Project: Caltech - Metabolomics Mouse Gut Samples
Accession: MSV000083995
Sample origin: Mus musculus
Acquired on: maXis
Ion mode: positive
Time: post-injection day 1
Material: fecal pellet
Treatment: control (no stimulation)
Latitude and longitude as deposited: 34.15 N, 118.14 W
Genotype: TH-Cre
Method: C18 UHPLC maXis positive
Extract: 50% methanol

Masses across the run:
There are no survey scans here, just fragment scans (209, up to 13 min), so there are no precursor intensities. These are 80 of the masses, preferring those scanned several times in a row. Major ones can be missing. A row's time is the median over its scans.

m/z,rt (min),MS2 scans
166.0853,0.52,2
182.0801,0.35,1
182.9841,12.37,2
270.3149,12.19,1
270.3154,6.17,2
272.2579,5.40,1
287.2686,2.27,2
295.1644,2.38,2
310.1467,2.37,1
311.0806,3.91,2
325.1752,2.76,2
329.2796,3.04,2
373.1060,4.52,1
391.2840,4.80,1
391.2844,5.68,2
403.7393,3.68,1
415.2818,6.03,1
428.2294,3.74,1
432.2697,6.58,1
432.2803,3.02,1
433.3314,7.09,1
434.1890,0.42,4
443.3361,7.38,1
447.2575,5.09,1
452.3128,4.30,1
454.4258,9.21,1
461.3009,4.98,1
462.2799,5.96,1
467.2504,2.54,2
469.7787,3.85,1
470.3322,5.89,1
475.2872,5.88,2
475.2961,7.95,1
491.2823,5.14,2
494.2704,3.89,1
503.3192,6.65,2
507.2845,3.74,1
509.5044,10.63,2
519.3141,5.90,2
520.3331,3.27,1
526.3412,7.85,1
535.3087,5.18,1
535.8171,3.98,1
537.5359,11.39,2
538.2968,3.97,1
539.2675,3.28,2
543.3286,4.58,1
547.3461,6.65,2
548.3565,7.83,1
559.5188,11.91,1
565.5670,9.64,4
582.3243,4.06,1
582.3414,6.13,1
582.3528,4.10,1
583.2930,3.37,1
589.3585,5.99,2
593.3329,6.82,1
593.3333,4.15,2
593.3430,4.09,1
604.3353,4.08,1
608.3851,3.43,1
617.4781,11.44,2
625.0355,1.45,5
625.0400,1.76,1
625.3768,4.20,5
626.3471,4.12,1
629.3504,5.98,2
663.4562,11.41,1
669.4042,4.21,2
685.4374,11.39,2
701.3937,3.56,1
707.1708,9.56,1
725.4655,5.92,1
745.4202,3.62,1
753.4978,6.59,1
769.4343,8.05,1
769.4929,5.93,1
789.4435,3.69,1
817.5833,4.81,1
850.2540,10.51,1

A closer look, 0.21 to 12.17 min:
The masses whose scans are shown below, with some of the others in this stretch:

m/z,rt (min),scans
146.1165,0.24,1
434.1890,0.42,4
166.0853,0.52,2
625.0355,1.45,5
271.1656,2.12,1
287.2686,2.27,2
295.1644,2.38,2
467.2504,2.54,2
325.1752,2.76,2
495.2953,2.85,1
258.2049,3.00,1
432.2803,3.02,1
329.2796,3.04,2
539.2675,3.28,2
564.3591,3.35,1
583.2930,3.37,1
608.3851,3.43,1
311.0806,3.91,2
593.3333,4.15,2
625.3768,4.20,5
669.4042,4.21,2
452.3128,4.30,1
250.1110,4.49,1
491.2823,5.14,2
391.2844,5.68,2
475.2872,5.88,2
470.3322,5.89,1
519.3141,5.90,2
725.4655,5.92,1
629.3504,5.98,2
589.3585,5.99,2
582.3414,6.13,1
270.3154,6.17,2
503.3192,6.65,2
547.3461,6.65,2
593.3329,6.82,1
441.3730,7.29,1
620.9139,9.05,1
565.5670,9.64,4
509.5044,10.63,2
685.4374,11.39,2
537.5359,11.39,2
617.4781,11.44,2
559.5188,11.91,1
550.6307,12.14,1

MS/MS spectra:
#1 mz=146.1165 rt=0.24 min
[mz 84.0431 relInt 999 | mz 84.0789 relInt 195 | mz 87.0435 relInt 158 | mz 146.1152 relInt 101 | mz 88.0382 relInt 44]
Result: The ion is C7H16NO2+. (p = 0.99).
Fragment ions: 146.1152 = C7H16NO2+ (precursor); 88.0382 = C3H6NO2+ loss of C4H10; 87.0435 = C4H7O2+ loss of C3H9N; 84.0431 = C4H6NO+

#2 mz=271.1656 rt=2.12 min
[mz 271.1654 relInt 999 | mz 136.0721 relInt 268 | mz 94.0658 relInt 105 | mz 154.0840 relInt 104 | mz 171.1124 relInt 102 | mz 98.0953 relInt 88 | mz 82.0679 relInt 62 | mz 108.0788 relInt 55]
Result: The ion is C13H23N2O4+. (p = 0.98).
Fragment ions: 271.1654 = C13H23N2O4+ (precursor); 171.1124 = C8H15N2O2+ loss of C5H8O2; 154.0840 = C8H12NO2+ loss of C5H11NO2; 98.0953 = C6H12N+ loss of C7H11NO4

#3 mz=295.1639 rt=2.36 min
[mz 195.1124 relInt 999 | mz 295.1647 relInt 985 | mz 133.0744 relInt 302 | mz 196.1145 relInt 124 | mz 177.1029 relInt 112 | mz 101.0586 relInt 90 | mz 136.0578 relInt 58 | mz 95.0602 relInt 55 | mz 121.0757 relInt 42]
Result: The ion is C15H23N2O4+. (p = 1.00).
Fragment ions: 295.1647 = C15H23N2O4+ (precursor); 195.1124 = C10H15N2O2+ loss of C5H8O2; 133.0744 = C8H9N2+ loss of C7H14O4; 121.0757 = C7H9N2+ loss of C8H14O4; 101.0586 = C5H9O2+ loss of C10H14N2O2; 95.0602 = C5H7N2+

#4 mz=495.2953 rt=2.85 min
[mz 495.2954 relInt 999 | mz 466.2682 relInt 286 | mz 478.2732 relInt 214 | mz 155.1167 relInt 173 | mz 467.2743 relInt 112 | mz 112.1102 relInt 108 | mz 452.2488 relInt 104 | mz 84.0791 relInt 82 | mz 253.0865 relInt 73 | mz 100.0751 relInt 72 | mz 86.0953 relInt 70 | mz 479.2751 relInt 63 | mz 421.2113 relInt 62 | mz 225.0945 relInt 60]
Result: Likely formula C28H38N4O4 ([M+H]+, ion C28H39N4O4+). (p = 0.92).
Structure candidates for C28H38N4O4 [M+H]+, most likely first: 0.14 O=C1CC2NCCCNCCCCN(CCCN1)C(=O)CCc1ccc(O)c(c1)Oc1ccc2cc1 (in silico); 0.03 O=C1CC2NCCCNCCCCN(CCCN1)C(=O)C(Cc1ccc(O)cc1)c1cc2ccc1O (in silico); 0.83 not listed
Fragment ions: 495.2954 = C28H39N4O4+ (precursor); 466.2682 = C27H36N3O4+ loss of CH3N; 452.2488 = C26H34N3O4+ loss of C2H5N; 421.2113 = C25H29N2O4+ loss of C3H10N2; 253.0865 = C19H11N+•; 155.1167 = C8H15N2O+; 112.1102 = C7H14N+; 100.0751 = C5H10NO+; 86.0953 = C5H12N+; 84.0791 = C5H10N+

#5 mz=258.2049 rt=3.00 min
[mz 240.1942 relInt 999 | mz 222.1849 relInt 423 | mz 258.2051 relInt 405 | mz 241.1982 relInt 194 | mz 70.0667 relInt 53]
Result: Likely formula C14H27NO3 ([M+H]+, ion C14H28NO3+). (p = 0.95).
Structure candidates for C14H27NO3 [M+H]+, most likely first: 0.21 CC1NC(CCCCCCCC(=O)O)CCC1O; 0.79 not listed
Fragment ions: 258.2051 = C14H28NO3+ (precursor); 240.1942 = C14H26NO2+ loss of H2O; 222.1849 = C14H24NO+ loss of 2 H2O

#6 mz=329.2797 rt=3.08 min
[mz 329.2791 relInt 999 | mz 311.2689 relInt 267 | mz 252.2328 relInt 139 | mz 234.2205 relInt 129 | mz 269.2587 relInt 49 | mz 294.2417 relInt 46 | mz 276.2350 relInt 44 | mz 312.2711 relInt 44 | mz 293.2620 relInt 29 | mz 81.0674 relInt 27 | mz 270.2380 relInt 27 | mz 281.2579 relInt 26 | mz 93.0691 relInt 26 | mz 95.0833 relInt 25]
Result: The ion is C18H37N2O3+. (p = 1.00).
Fragment ions: 329.2791 = C18H37N2O3+ (precursor); 311.2689 = C18H35N2O2+ loss of H2O; 294.2417 = C18H32NO2+ loss of H2O + NH3; 281.2579 = C17H33N2O+ loss of CH4O2; 269.2587 = C16H33N2O+ loss of C2H4O2; 234.2205 = C16H28N+; 93.0691 = C7H9+

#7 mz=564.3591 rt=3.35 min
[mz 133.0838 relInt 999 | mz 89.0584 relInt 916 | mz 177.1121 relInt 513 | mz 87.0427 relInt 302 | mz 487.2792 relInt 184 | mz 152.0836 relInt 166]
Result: dodecaethylene glycol, OCCOCCOCCOCCOCCOCCOCCOCCOCCOCCOCCOCCO; C24H50O13, [M+NH4]+. No standard was run. (p = 0.95).
Structure candidates for C24H50O13 [M+NH4]+, most likely first: 0.95 dodecaethylene glycol, OCCOCCOCCOCCOCCOCCOCCOCCOCCOCCOCCOCCO; 0.05 not listed
Fragment ions: 177.1121 = C8H17O4+; 133.0838 = C6H13O3+; 89.0584 = C4H9O2+; 87.0427 = C4H7O2+

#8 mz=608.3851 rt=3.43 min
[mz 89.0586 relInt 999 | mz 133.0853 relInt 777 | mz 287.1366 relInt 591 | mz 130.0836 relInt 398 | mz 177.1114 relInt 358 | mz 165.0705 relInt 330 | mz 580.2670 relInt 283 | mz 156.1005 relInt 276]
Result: The ion is C26H58NO14+. (p = 0.95).
Fragment ions: 177.1114 = C8H17O4+; 156.1005 = C8H14NO2+; 133.0853 = C6H13O3+; 89.0586 = C4H9O2+

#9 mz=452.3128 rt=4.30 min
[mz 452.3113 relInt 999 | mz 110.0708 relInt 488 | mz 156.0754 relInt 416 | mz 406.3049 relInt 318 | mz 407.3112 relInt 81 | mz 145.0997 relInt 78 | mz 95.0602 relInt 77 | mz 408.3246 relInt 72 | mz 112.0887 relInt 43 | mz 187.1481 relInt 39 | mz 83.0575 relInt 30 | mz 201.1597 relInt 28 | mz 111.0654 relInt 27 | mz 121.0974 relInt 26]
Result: Likely formula C24H41N3O5 ([M+H]+, ion C24H42N3O5+). (p = 0.94).
Structure candidates for C24H41N3O5 [M+H]+, most likely first: 0.12 O=C(O)CCCCCCCCCCCCCCCCC(=O)NC(Cc1cnc[nH]1)C(=O)O (in silico); 0.04 O=C(CCCCCCCC1OC1CCCCCCCCO)NC(Cc1cnc[nH]1)C(=O)O (in silico); 0.84 not listed
Fragment ions: 452.3113 = C24H42N3O5+ (precursor); 406.3049 = C23H40N3O3+ loss of CH2O2; 201.1597 = C10H21N2O2+; 187.1481 = C14H19+; 156.0754 = C6H10N3O2+; 145.0997 = C11H13+; 121.0974 = C4H13N2O2+; 110.0708 = C5H8N3+; 95.0602 = C5H7N2+

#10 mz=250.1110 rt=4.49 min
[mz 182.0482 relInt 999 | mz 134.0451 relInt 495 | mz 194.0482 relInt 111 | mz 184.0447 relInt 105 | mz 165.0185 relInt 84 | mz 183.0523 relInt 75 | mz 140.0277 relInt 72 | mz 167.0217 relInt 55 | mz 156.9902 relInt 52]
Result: Likely formula C11H15N5S ([M+H]+, ion C11H16N5S+). (p = 0.98).
Structure candidates for C11H15N5S [M+H]+, most likely first: 0.34 N-(3-methylbut-2-enyl)-2-methylsulfanyl-7H-purin-6-amine, CSc1nc(NCC=C(C)C)c2[nH]cnc2n1; 0.66 not listed
Fragment ions: 194.0482 = C7H8N5S+ loss of C4H8; 182.0482 = C6H8N5S+ loss of C5H8; 140.0277 = C5H6N3S+ loss of C6H10N2; 134.0451 = C5H4N5+ loss of C6H12S

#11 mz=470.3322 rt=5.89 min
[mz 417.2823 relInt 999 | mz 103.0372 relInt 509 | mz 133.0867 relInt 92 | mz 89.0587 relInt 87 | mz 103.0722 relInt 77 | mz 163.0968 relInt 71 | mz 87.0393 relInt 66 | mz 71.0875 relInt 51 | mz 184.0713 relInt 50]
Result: Likely formula C22H44O9 ([M+NH4]+, ion C22H48NO9+). Another ion of the same compound would help confirm this. (p = 0.75).
Fragment ions: 417.2823 = C22H41O7+ loss of 2 H2O + NH3; 103.0372 = C4H7O3+; 89.0587 = C4H9O2+

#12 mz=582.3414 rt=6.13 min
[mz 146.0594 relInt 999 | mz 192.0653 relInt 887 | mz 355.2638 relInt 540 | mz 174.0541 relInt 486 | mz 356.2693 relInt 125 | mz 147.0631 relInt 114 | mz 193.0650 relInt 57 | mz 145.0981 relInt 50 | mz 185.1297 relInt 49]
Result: Likely formula C34H47NO7 ([M+H]+, ion C34H48NO7+). (p = 0.96).
Structure candidates for C34H47NO7 [M+H]+, most likely first: 0.17 CC(CCC(=O)O)C1CCC2C3C(O)CC4CC(OC(=O)CC5C(=O)Nc6ccccc65)CCC4(C)C3CC(O)C12C (in silico); 0.83 not listed
Fragment ions: 192.0653 = C10H10NO3+; 174.0541 = C10H8NO2+; 146.0594 = C9H8NO+

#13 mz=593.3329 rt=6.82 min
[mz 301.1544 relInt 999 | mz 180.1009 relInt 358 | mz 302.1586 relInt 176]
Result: The ion is C33H45N4O6+. (p = 1.00).
Fragment ions: 180.1009 = C10H14NO2+

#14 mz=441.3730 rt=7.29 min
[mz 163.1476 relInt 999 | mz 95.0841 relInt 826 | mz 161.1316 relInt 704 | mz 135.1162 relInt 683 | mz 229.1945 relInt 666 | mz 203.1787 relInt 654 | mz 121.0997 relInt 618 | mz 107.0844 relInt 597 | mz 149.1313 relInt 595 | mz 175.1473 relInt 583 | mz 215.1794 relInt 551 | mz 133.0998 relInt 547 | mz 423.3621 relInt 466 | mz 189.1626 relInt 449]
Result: The ion is C30H49O2+. (p = 1.00). Likely class: Prenol lipids.
Fragment ions: 423.3621 = C30H47O+ loss of H2O; 229.1945 = C17H25+; 215.1794 = C16H23+; 203.1787 = C15H23+; 189.1626 = C14H21+; 175.1473 = C13H19+; 163.1476 = C12H19+; 161.1316 = C12H17+; 149.1313 = C11H17+; 135.1162 = C10H15+; 133.0998 = C10H13+; 121.0997 = C9H13+; 107.0844 = C8H11+; 95.0841 = C7H11+

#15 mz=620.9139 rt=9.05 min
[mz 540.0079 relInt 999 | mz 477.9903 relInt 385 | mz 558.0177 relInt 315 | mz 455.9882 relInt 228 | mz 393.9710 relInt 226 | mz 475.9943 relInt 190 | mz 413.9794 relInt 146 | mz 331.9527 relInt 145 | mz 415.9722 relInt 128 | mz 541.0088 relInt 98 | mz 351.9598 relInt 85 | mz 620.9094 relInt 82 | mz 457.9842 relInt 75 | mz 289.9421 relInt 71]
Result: Reads as inorganic or metal-containing ion. (p = 0.80)

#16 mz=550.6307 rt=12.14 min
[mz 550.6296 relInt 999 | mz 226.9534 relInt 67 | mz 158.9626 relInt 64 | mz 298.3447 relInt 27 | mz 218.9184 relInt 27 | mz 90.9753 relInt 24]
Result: Reads as inorganic or metal-containing ion. (p = 0.80)

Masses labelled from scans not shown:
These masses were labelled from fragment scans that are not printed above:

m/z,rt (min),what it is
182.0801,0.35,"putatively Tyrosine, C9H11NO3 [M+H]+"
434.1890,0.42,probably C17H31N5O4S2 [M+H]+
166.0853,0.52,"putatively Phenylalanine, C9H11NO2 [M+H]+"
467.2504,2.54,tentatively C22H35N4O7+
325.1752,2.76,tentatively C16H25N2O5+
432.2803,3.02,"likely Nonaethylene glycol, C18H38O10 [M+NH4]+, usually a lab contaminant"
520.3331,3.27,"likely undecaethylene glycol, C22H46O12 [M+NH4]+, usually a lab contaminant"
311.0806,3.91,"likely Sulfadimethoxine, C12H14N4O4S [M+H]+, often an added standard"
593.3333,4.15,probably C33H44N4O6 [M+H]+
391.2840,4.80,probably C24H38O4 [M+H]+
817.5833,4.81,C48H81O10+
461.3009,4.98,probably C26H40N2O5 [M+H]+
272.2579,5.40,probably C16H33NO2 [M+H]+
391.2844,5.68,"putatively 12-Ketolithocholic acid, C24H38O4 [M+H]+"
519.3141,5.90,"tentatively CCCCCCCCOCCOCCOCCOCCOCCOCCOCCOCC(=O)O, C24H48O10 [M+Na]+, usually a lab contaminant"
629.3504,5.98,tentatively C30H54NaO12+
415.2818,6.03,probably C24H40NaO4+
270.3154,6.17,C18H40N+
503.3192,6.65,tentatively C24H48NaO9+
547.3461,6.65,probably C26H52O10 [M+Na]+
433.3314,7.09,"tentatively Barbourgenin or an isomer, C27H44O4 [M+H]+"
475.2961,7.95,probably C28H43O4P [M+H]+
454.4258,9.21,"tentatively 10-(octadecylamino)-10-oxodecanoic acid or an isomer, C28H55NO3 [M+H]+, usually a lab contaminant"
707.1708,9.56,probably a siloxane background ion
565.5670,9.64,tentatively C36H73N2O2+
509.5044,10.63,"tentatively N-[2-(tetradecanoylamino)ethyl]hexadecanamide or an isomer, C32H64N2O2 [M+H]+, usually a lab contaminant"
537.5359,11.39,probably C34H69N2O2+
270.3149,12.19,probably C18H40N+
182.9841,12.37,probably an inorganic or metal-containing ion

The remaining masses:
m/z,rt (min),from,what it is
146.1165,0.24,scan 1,C7H16NO2+
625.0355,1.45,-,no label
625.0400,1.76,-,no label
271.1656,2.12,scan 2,C13H23N2O4+
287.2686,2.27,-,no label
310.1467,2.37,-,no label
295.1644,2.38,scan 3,C15H23N2O4+
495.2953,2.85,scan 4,probably C28H38N4O4 [M+H]+
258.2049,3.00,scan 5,probably C14H27NO3 [M+H]+
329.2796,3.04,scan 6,C18H37N2O3+
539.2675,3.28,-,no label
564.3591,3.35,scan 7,"dodecaethylene glycol, C24H50O13 [M+NH4]+, usually a lab contaminant"
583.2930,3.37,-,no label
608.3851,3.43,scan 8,C26H58NO14+
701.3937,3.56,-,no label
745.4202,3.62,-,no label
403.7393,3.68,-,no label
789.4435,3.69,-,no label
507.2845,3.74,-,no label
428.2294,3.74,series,"probably an ethoxylated polymer, in a series with steps of C2H4O"
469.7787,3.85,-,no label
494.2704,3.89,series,"probably an ethoxylated polymer, in a series with steps of C2H4O"
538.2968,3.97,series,"probably an ethoxylated polymer, in a series with steps of C2H4O"
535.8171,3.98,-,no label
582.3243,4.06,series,"probably an ethoxylated polymer, in a series with steps of C2H4O"
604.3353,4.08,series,"probably an ethoxylated polymer, in a series with steps of C2H4O"
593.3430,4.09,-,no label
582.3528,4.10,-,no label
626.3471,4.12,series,"probably an ethoxylated polymer, in a series with steps of C2H4O"
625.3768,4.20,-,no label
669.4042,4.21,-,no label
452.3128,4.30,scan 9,probably C24H41N3O5 [M+H]+
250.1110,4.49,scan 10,probably C11H15N5S [M+H]+
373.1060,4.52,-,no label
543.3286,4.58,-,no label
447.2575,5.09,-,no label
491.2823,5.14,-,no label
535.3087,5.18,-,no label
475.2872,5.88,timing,probably [M+Na]+ of the molecule that gives 470.3322 (C22H44O9)
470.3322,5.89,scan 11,probably C22H44O9 [M+NH4]+
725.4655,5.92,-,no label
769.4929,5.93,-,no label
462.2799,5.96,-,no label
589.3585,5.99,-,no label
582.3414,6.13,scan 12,probably C34H47NO7 [M+H]+
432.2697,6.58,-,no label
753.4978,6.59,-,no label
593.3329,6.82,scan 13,C33H45N4O6+
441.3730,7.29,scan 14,C30H49O2+
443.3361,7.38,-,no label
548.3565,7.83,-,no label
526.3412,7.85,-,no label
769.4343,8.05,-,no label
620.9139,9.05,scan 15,probably an inorganic or metal-containing ion
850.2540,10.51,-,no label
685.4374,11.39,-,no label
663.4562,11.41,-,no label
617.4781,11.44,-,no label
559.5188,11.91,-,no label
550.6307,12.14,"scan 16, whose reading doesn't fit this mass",no label

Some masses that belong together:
- At 5.89 min, 2 masses probably come from one molecule, C22H44O9: 470.3322 [M+NH4]+ and 475.2872 [M+Na]+.